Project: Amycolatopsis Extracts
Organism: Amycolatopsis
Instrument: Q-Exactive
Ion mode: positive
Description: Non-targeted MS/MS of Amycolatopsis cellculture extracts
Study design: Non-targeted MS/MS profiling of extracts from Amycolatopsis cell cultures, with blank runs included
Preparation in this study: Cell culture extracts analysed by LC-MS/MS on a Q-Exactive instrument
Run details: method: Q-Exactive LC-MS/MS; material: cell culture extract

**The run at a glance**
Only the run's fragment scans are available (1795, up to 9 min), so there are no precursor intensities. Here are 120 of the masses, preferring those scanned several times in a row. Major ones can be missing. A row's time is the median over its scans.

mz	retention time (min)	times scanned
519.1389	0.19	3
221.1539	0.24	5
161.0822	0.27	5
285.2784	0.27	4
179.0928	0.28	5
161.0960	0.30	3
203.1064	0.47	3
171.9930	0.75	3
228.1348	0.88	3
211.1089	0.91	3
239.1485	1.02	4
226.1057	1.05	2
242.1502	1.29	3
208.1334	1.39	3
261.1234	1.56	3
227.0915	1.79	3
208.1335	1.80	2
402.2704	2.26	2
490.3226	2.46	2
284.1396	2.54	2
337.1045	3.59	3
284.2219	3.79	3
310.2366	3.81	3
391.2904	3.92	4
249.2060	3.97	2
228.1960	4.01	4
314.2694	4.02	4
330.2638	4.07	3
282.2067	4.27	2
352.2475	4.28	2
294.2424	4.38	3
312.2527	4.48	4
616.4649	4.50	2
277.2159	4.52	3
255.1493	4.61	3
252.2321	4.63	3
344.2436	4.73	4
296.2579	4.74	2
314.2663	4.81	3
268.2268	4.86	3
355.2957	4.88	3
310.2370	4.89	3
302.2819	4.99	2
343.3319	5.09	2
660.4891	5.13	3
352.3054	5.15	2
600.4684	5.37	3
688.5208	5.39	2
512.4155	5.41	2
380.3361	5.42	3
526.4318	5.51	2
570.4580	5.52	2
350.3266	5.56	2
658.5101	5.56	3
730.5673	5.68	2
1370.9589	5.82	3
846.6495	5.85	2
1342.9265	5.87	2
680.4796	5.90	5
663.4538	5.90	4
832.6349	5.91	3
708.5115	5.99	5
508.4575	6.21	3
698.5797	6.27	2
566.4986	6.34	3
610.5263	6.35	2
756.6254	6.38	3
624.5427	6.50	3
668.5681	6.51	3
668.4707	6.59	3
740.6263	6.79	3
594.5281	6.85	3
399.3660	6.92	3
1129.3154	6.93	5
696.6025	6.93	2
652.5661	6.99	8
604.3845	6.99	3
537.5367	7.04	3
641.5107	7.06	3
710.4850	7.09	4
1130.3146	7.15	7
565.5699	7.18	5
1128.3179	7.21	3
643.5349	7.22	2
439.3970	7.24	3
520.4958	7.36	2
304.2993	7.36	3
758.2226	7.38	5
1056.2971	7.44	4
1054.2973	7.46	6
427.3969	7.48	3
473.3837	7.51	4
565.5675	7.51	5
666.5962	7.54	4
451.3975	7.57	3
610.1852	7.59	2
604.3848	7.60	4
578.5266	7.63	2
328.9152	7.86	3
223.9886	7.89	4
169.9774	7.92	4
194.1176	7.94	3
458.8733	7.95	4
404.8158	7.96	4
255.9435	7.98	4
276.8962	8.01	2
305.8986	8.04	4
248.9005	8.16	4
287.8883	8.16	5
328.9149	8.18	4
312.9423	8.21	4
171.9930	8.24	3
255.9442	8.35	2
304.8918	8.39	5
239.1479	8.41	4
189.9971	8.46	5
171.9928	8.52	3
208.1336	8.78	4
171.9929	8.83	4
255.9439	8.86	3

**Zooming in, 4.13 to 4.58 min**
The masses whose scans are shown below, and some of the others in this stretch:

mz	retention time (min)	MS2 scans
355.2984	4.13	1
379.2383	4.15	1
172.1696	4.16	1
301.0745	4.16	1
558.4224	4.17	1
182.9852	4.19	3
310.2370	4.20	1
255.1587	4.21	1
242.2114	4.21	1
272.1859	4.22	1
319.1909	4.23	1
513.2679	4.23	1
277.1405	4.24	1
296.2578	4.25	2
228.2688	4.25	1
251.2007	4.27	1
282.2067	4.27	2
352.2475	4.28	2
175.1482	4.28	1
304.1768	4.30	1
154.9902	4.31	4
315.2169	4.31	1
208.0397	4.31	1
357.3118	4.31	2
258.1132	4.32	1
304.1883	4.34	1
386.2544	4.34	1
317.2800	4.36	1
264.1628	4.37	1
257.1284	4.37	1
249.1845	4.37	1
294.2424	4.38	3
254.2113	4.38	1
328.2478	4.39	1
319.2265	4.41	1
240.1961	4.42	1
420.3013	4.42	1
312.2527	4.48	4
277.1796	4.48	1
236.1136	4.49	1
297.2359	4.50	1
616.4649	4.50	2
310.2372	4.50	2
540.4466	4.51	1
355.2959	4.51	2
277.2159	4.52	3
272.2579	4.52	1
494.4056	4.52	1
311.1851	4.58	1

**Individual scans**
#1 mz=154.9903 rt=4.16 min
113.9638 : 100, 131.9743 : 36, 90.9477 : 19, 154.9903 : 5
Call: Probably not a sample metabolite as such: iron adduct ion, FeC4H7N2O+. Confidence 0.92.

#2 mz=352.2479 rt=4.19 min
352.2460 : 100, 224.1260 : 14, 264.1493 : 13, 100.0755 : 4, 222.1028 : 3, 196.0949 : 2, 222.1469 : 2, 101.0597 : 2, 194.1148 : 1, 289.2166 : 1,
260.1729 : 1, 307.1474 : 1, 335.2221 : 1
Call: By mass alone: 101.0597 C5H9O2+, 100.0755 C5H10NO+.

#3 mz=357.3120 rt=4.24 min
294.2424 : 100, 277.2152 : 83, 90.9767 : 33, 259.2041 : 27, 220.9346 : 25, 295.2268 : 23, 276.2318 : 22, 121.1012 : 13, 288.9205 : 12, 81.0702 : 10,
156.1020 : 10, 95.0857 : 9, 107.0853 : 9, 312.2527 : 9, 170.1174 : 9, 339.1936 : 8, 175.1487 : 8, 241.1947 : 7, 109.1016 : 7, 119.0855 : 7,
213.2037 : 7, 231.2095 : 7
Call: By mass alone: 156.1020 C8H14NO2+, 121.1012 C9H13+, 119.0855 C9H11+, 109.1016 C8H13+, 107.0853 C8H11+, 95.0857 C7H11+, 81.0702 C6H9+.

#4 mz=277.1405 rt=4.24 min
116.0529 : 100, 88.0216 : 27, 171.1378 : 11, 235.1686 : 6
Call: Ranked ion formulas (unconfirmed): C12H25N2OS2+ 0.48.

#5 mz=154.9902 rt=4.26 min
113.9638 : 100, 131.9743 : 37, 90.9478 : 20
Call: Probably not a sample metabolite as such: iron adduct ion, FeC4H7N2O+. Confidence 0.92.

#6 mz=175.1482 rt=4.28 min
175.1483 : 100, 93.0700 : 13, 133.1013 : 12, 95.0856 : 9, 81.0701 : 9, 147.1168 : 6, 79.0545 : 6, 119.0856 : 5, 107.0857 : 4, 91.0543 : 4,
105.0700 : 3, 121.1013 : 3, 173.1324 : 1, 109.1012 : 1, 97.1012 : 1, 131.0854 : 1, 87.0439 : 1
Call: Ion formula C13H19+; adduct and structure open. Confidence 1.00.
Annotated peaks:
- 79.0545 C6H7+
- 81.0701 C6H9+
- 91.0543 C7H7+
- 93.0700 C7H9+
- 95.0856 C7H11+
- 97.1012 C7H13+
- 105.0700 C8H9+
- 107.0857 C8H11+
- 109.1012 C8H13+
- 119.0856 C9H11+
- 121.1013 C9H13+
- 131.0854 C10H11+
- 133.1013 C10H13+
- 147.1168 C11H15+
- 175.1483 C13H19+ precursor

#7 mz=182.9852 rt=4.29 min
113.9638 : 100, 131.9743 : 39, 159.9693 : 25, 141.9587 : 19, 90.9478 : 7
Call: Likely inorganic or metal-containing ion. Confidence 0.80.

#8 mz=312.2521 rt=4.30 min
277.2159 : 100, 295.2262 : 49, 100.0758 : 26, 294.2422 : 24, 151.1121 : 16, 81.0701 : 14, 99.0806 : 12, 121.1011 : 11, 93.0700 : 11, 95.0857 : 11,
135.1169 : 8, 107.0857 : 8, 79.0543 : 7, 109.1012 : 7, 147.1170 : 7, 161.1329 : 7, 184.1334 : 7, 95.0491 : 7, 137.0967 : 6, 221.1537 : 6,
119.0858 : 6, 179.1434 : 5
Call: Ion formula C18H34NO3+; adduct and structure open. Confidence 1.00.
Annotated peaks:
- 79.0543 C6H7+
- 81.0701 C6H9+
- 93.0700 C7H9+
- 95.0491 C6H7O+
- 95.0857 C7H11+
- 99.0806 C6H11O+
- 107.0857 C8H11+
- 109.1012 C8H13+
- 119.0858 C9H11+
- 121.1011 C9H13+
- 135.1169 C10H15+
- 137.0967 C9H13O+
- 147.1170 C11H15+
- 151.1121 C10H15O+
- 161.1329 C12H17+
- 179.1434 C12H19O+
- 184.1334 C10H18NO2+
- 277.2159 C18H29O2+
- 294.2422 C18H32NO2+
- 295.2262 C18H31O3+

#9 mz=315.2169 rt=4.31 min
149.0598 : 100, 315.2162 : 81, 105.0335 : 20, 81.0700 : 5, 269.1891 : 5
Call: Ion formula probably C17H31O5+. This spectrum alone may not be enough to confirm it. Confidence 0.58.
Annotated peaks:
- 81.0700 C6H9+
- 105.0335 C7H5O+
- 149.0598 C9H9O2+
- 315.2162 C17H31O5+ precursor

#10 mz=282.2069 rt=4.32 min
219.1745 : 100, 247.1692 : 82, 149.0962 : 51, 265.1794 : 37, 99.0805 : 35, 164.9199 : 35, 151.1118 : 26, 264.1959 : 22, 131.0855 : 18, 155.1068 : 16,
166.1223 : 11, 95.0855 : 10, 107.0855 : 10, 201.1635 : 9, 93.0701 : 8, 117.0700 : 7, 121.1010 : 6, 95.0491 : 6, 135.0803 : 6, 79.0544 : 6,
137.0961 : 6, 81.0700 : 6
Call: Ion formula C16H28NO3+; adduct and structure open. Confidence 0.99.
Annotated peaks:
- 79.0544 C6H7+
- 81.0700 C6H9+
- 93.0701 C7H9+
- 95.0491 C6H7O+
- 95.0855 C7H11+
- 99.0805 C6H11O+
- 107.0855 C8H11+
- 117.0700 C9H9+
- 121.1010 C9H13+
- 131.0855 C10H11+
- 135.0803 C9H11O+
- 137.0961 C9H13O+
- 149.0962 C10H13O+
- 151.1118 C10H15O+
- 155.1068 C9H15O2+
- 166.1223 C10H16NO+
- 201.1635 C15H21+
- 219.1745 C15H23O+
- 247.1692 C16H23O2+
- 264.1959 C16H26NO2+
- 265.1794 C16H25O3+

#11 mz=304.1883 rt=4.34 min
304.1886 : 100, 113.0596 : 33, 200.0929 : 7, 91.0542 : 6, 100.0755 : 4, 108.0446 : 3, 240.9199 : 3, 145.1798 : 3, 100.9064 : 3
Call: Ion formula C16H27NNaO3+; adduct and structure open. Another ion of the same compound would help confirm this. Confidence 0.97.
Annotated peaks:
- 91.0542 C7H7+
- 100.0755 C5H10NO+
- 108.0446 C6H6NO+
- 113.0596 C6H9O2+
- 304.1886 C16H27NNaO3+ precursor

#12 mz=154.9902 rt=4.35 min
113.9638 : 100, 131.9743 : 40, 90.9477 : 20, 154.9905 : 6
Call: Likely inorganic or metal-containing ion. Confidence 0.80.

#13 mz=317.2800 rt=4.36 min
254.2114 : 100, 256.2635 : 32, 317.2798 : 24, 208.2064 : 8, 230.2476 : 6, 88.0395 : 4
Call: Ion formula C17H37N2O3+; adduct and structure open. Confidence 0.94.
Annotated peaks:
- 88.0395 C3H6NO2+
- 208.2064 C14H26N+
- 230.2476 C14H32NO+
- 254.2114 C15H28NO2+
- 256.2635 C16H34NO+
- 317.2798 C17H37N2O3+ precursor

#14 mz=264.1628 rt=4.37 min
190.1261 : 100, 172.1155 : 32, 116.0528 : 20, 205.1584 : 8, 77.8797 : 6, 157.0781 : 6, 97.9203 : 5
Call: Ion formula probably C12H26NO3S+. Confidence 0.68.
Annotated peaks:
- 116.0528 C5H10NS+
- 172.1155 C9H18NS+
- 190.1261 C9H20NOS+

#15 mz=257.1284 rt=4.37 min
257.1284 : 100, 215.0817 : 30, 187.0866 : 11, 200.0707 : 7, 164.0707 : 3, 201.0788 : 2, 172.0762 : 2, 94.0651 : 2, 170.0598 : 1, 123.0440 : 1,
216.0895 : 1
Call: [M+H]+, C15H16N2O2, CC(C)NC1=CC(=O)C(Nc2ccccc2)=CC1=O, IPPD-Q [level 2].
Annotated peaks:
- 94.0651 C6H8N+ from *Nc1ccccc1
- 123.0440 C7H7O2+
- 164.0707 C9H10NO2+ from *C1=CC(=O)C(NC(C)C)=CC1=O
- 170.0598 C11H8NO+
- 172.0762 C11H10NO+
- 187.0866 C11H11N2O+
- 200.0707 C12H10NO2+ from *C1=CC(=O)C(Nc2ccccc2)=CC1=O
- 215.0817 C12H11N2O2+
- 257.1284 C15H17N2O2+ precursor

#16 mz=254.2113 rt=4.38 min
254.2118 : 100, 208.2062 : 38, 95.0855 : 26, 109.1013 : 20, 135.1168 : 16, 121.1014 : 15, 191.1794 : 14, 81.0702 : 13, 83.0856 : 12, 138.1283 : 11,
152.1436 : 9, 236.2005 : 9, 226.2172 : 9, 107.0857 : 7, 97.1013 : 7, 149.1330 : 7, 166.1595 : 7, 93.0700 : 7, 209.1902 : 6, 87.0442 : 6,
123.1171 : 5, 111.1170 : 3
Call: Ion formula C15H28NO2+; adduct and structure open. Confidence 0.99.
Annotated peaks:
- 81.0702 C6H9+
- 83.0856 C6H11+
- 87.0442 C4H7O2+
- 93.0700 C7H9+
- 95.0855 C7H11+
- 97.1013 C7H13+
- 107.0857 C8H11+
- 109.1013 C8H13+
- 111.1170 C8H15+
- 121.1014 C9H13+
- 123.1171 C9H15+
- 135.1168 C10H15+
- 138.1283 C9H16N+
- 149.1330 C11H17+
- 152.1436 C10H18N+
- 166.1595 C11H20N+
- 191.1794 C14H23+
- 208.2062 C14H26N+
- 209.1902 C14H25O+
- 226.2172 C14H28NO+
- 236.2005 C15H26NO+
- 254.2118 C15H28NO2+ precursor

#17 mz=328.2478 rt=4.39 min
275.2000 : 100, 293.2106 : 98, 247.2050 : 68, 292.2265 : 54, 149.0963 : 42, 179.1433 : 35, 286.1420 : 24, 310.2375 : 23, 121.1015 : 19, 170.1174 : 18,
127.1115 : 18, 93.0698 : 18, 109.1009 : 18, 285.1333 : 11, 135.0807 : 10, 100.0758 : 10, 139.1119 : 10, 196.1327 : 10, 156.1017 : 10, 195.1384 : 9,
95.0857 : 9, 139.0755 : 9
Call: Ion formula C18H34NO4+; adduct and structure open. Confidence 1.00.
Annotated peaks:
- 93.0698 C7H9+
- 95.0857 C7H11+
- 109.1009 C8H13+
- 121.1015 C9H13+
- 127.1115 C8H15O+
- 135.0807 C9H11O+
- 139.0755 C8H11O2+
- 139.1119 C9H15O+
- 149.0963 C10H13O+
- 156.1017 C8H14NO2+
- 170.1174 C9H16NO2+
- 179.1433 C12H19O+
- 195.1384 C12H19O2+
- 196.1327 C11H18NO2+
- 247.2050 C17H27O+
- 275.2000 C18H27O2+
- 292.2265 C18H30NO2+
- 293.2106 C18H29O3+
- 310.2375 C18H32NO3+

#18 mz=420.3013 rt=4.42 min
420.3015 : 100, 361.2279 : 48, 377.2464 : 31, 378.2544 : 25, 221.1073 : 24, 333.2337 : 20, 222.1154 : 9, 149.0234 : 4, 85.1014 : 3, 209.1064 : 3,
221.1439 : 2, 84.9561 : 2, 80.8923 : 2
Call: Ion formula probably C27H38N3O+. Confidence 0.61.
Annotated peaks:
- 85.1014 C6H13+
- 221.1073 C15H13N2+
- 222.1154 C15H14N2+•
- 333.2337 C23H29N2+
- 361.2279 C24H29N2O+
- 377.2464 C24H31N3O+•
- 378.2544 C24H32N3O+
- 420.3015 C27H38N3O+ precursor

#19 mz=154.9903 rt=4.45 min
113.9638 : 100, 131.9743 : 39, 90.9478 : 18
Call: Probably not a sample metabolite as such: iron adduct ion, FeC4H7N2O+. Confidence 0.92.

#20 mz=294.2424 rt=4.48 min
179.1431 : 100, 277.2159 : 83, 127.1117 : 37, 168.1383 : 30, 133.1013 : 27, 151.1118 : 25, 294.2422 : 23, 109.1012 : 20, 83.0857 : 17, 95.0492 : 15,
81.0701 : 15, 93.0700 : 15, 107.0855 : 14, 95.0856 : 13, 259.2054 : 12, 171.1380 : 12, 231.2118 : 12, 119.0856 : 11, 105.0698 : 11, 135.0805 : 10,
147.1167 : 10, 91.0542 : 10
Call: Ion formula C18H32NO2+; adduct and structure open. Confidence 0.99.
Annotated peaks:
- 81.0701 C6H9+
- 83.0857 C6H11+
- 91.0542 C7H7+
- 93.0700 C7H9+
- 95.0492 C6H7O+
- 95.0856 C7H11+
- 105.0698 C8H9+
- 107.0855 C8H11+
- 109.1012 C8H13+
- 119.0856 C9H11+
- 127.1117 C8H15O+
- 133.1013 C10H13+
- 135.0805 C9H11O+
- 147.1167 C11H15+
- 151.1118 C10H15O+
- 168.1383 C10H18NO+
- 171.1380 C10H19O2+
- 179.1431 C12H19O+
- 231.2118 C17H27+
- 259.2054 C18H27O+
- 277.2159 C18H29O2+
- 294.2422 C18H32NO2+ precursor

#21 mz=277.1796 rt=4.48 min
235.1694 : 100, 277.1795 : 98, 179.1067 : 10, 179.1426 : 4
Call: Ion formula C17H25O3+; adduct and structure open. Confidence 0.99.
Annotated peaks:
- 179.1067 C11H15O2+
- 179.1426 C12H19O+
- 235.1694 C15H23O2+
- 277.1795 C17H25O3+ precursor

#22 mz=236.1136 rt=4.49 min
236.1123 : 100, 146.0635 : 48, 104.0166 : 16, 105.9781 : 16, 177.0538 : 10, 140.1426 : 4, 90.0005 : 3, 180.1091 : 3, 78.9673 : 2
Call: Ranked ion formulas (unconfirmed): C10H22NOS2+ 0.78. The first would be C10H21NOS2 as [M+H]+. Assuming C10H22NOS2+: assigned product ions: 146.0635 C6H12NOS+, 140.1426 C9H18N+, 105.9781 C2H4NS2+, 104.0166 C3H6NOS+, 90.0005 C2H4NOS+, 78.9673 CH3S2+.

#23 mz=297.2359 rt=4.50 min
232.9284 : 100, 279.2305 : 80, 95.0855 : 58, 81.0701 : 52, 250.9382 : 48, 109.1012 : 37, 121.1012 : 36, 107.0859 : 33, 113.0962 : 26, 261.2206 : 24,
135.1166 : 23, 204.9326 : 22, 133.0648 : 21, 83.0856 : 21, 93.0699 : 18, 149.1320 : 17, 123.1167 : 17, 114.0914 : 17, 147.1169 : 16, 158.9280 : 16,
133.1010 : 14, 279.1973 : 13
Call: By mass alone: 149.1320 C11H17+, 135.1166 C10H15+, 123.1167 C9H15+, 121.1012 C9H13+, 109.1012 C8H13+, 107.0859 C8H11+, 95.0855 C7H11+, 93.0699 C7H9+, 83.0856 C6H11+, 81.0701 C6H9+.

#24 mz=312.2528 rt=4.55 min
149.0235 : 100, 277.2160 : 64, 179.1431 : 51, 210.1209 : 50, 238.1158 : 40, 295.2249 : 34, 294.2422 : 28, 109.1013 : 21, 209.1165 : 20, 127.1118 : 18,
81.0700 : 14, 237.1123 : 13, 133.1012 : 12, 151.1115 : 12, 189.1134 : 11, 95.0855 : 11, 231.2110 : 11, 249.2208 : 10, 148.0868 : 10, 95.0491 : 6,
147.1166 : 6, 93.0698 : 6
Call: Ion formula C18H34NO3+; adduct and structure open.

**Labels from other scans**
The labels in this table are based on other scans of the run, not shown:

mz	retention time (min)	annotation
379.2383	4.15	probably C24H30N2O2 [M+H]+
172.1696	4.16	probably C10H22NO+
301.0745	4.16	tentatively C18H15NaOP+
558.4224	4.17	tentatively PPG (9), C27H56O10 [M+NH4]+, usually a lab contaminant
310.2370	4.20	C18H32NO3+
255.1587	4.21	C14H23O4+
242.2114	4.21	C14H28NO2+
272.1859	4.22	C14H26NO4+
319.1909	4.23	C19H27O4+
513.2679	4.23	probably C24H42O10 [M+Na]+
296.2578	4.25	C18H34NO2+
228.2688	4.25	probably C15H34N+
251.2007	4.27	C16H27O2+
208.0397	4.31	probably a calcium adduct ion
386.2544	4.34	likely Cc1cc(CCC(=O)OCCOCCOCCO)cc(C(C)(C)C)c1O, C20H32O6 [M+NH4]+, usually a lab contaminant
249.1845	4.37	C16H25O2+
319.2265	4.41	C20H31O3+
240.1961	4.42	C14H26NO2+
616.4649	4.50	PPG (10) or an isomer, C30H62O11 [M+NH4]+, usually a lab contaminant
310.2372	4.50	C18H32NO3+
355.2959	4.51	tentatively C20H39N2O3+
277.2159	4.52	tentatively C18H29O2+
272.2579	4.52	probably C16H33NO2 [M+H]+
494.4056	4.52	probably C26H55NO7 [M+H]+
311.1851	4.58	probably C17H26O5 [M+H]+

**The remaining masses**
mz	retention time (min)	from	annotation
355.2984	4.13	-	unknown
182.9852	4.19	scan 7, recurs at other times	probably an inorganic or metal-containing ion (perhaps background, or a peak's tail)
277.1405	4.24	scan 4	unknown
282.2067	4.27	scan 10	C16H28NO3+
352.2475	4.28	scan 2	unknown
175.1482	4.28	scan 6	C13H19+
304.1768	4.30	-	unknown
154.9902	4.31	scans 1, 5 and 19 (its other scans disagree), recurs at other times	probably an iron adduct ion (perhaps background, or a peak's tail)
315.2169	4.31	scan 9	tentatively C17H31O5+
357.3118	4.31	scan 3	unknown
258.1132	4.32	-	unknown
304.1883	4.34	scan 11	probably C16H27NNaO3+
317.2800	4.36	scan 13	C17H37N2O3+
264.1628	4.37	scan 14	tentatively C12H26NO3S+
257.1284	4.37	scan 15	putatively IPPD-Q, C15H16N2O2 [M+H]+, usually a lab contaminant
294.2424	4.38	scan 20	C18H32NO2+
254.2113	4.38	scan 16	C15H28NO2+
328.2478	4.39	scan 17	C18H34NO4+
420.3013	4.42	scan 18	tentatively C27H38N3O+
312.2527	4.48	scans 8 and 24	C18H34NO3+
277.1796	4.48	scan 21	C17H25O3+
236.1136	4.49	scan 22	unknown
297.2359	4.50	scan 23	unknown
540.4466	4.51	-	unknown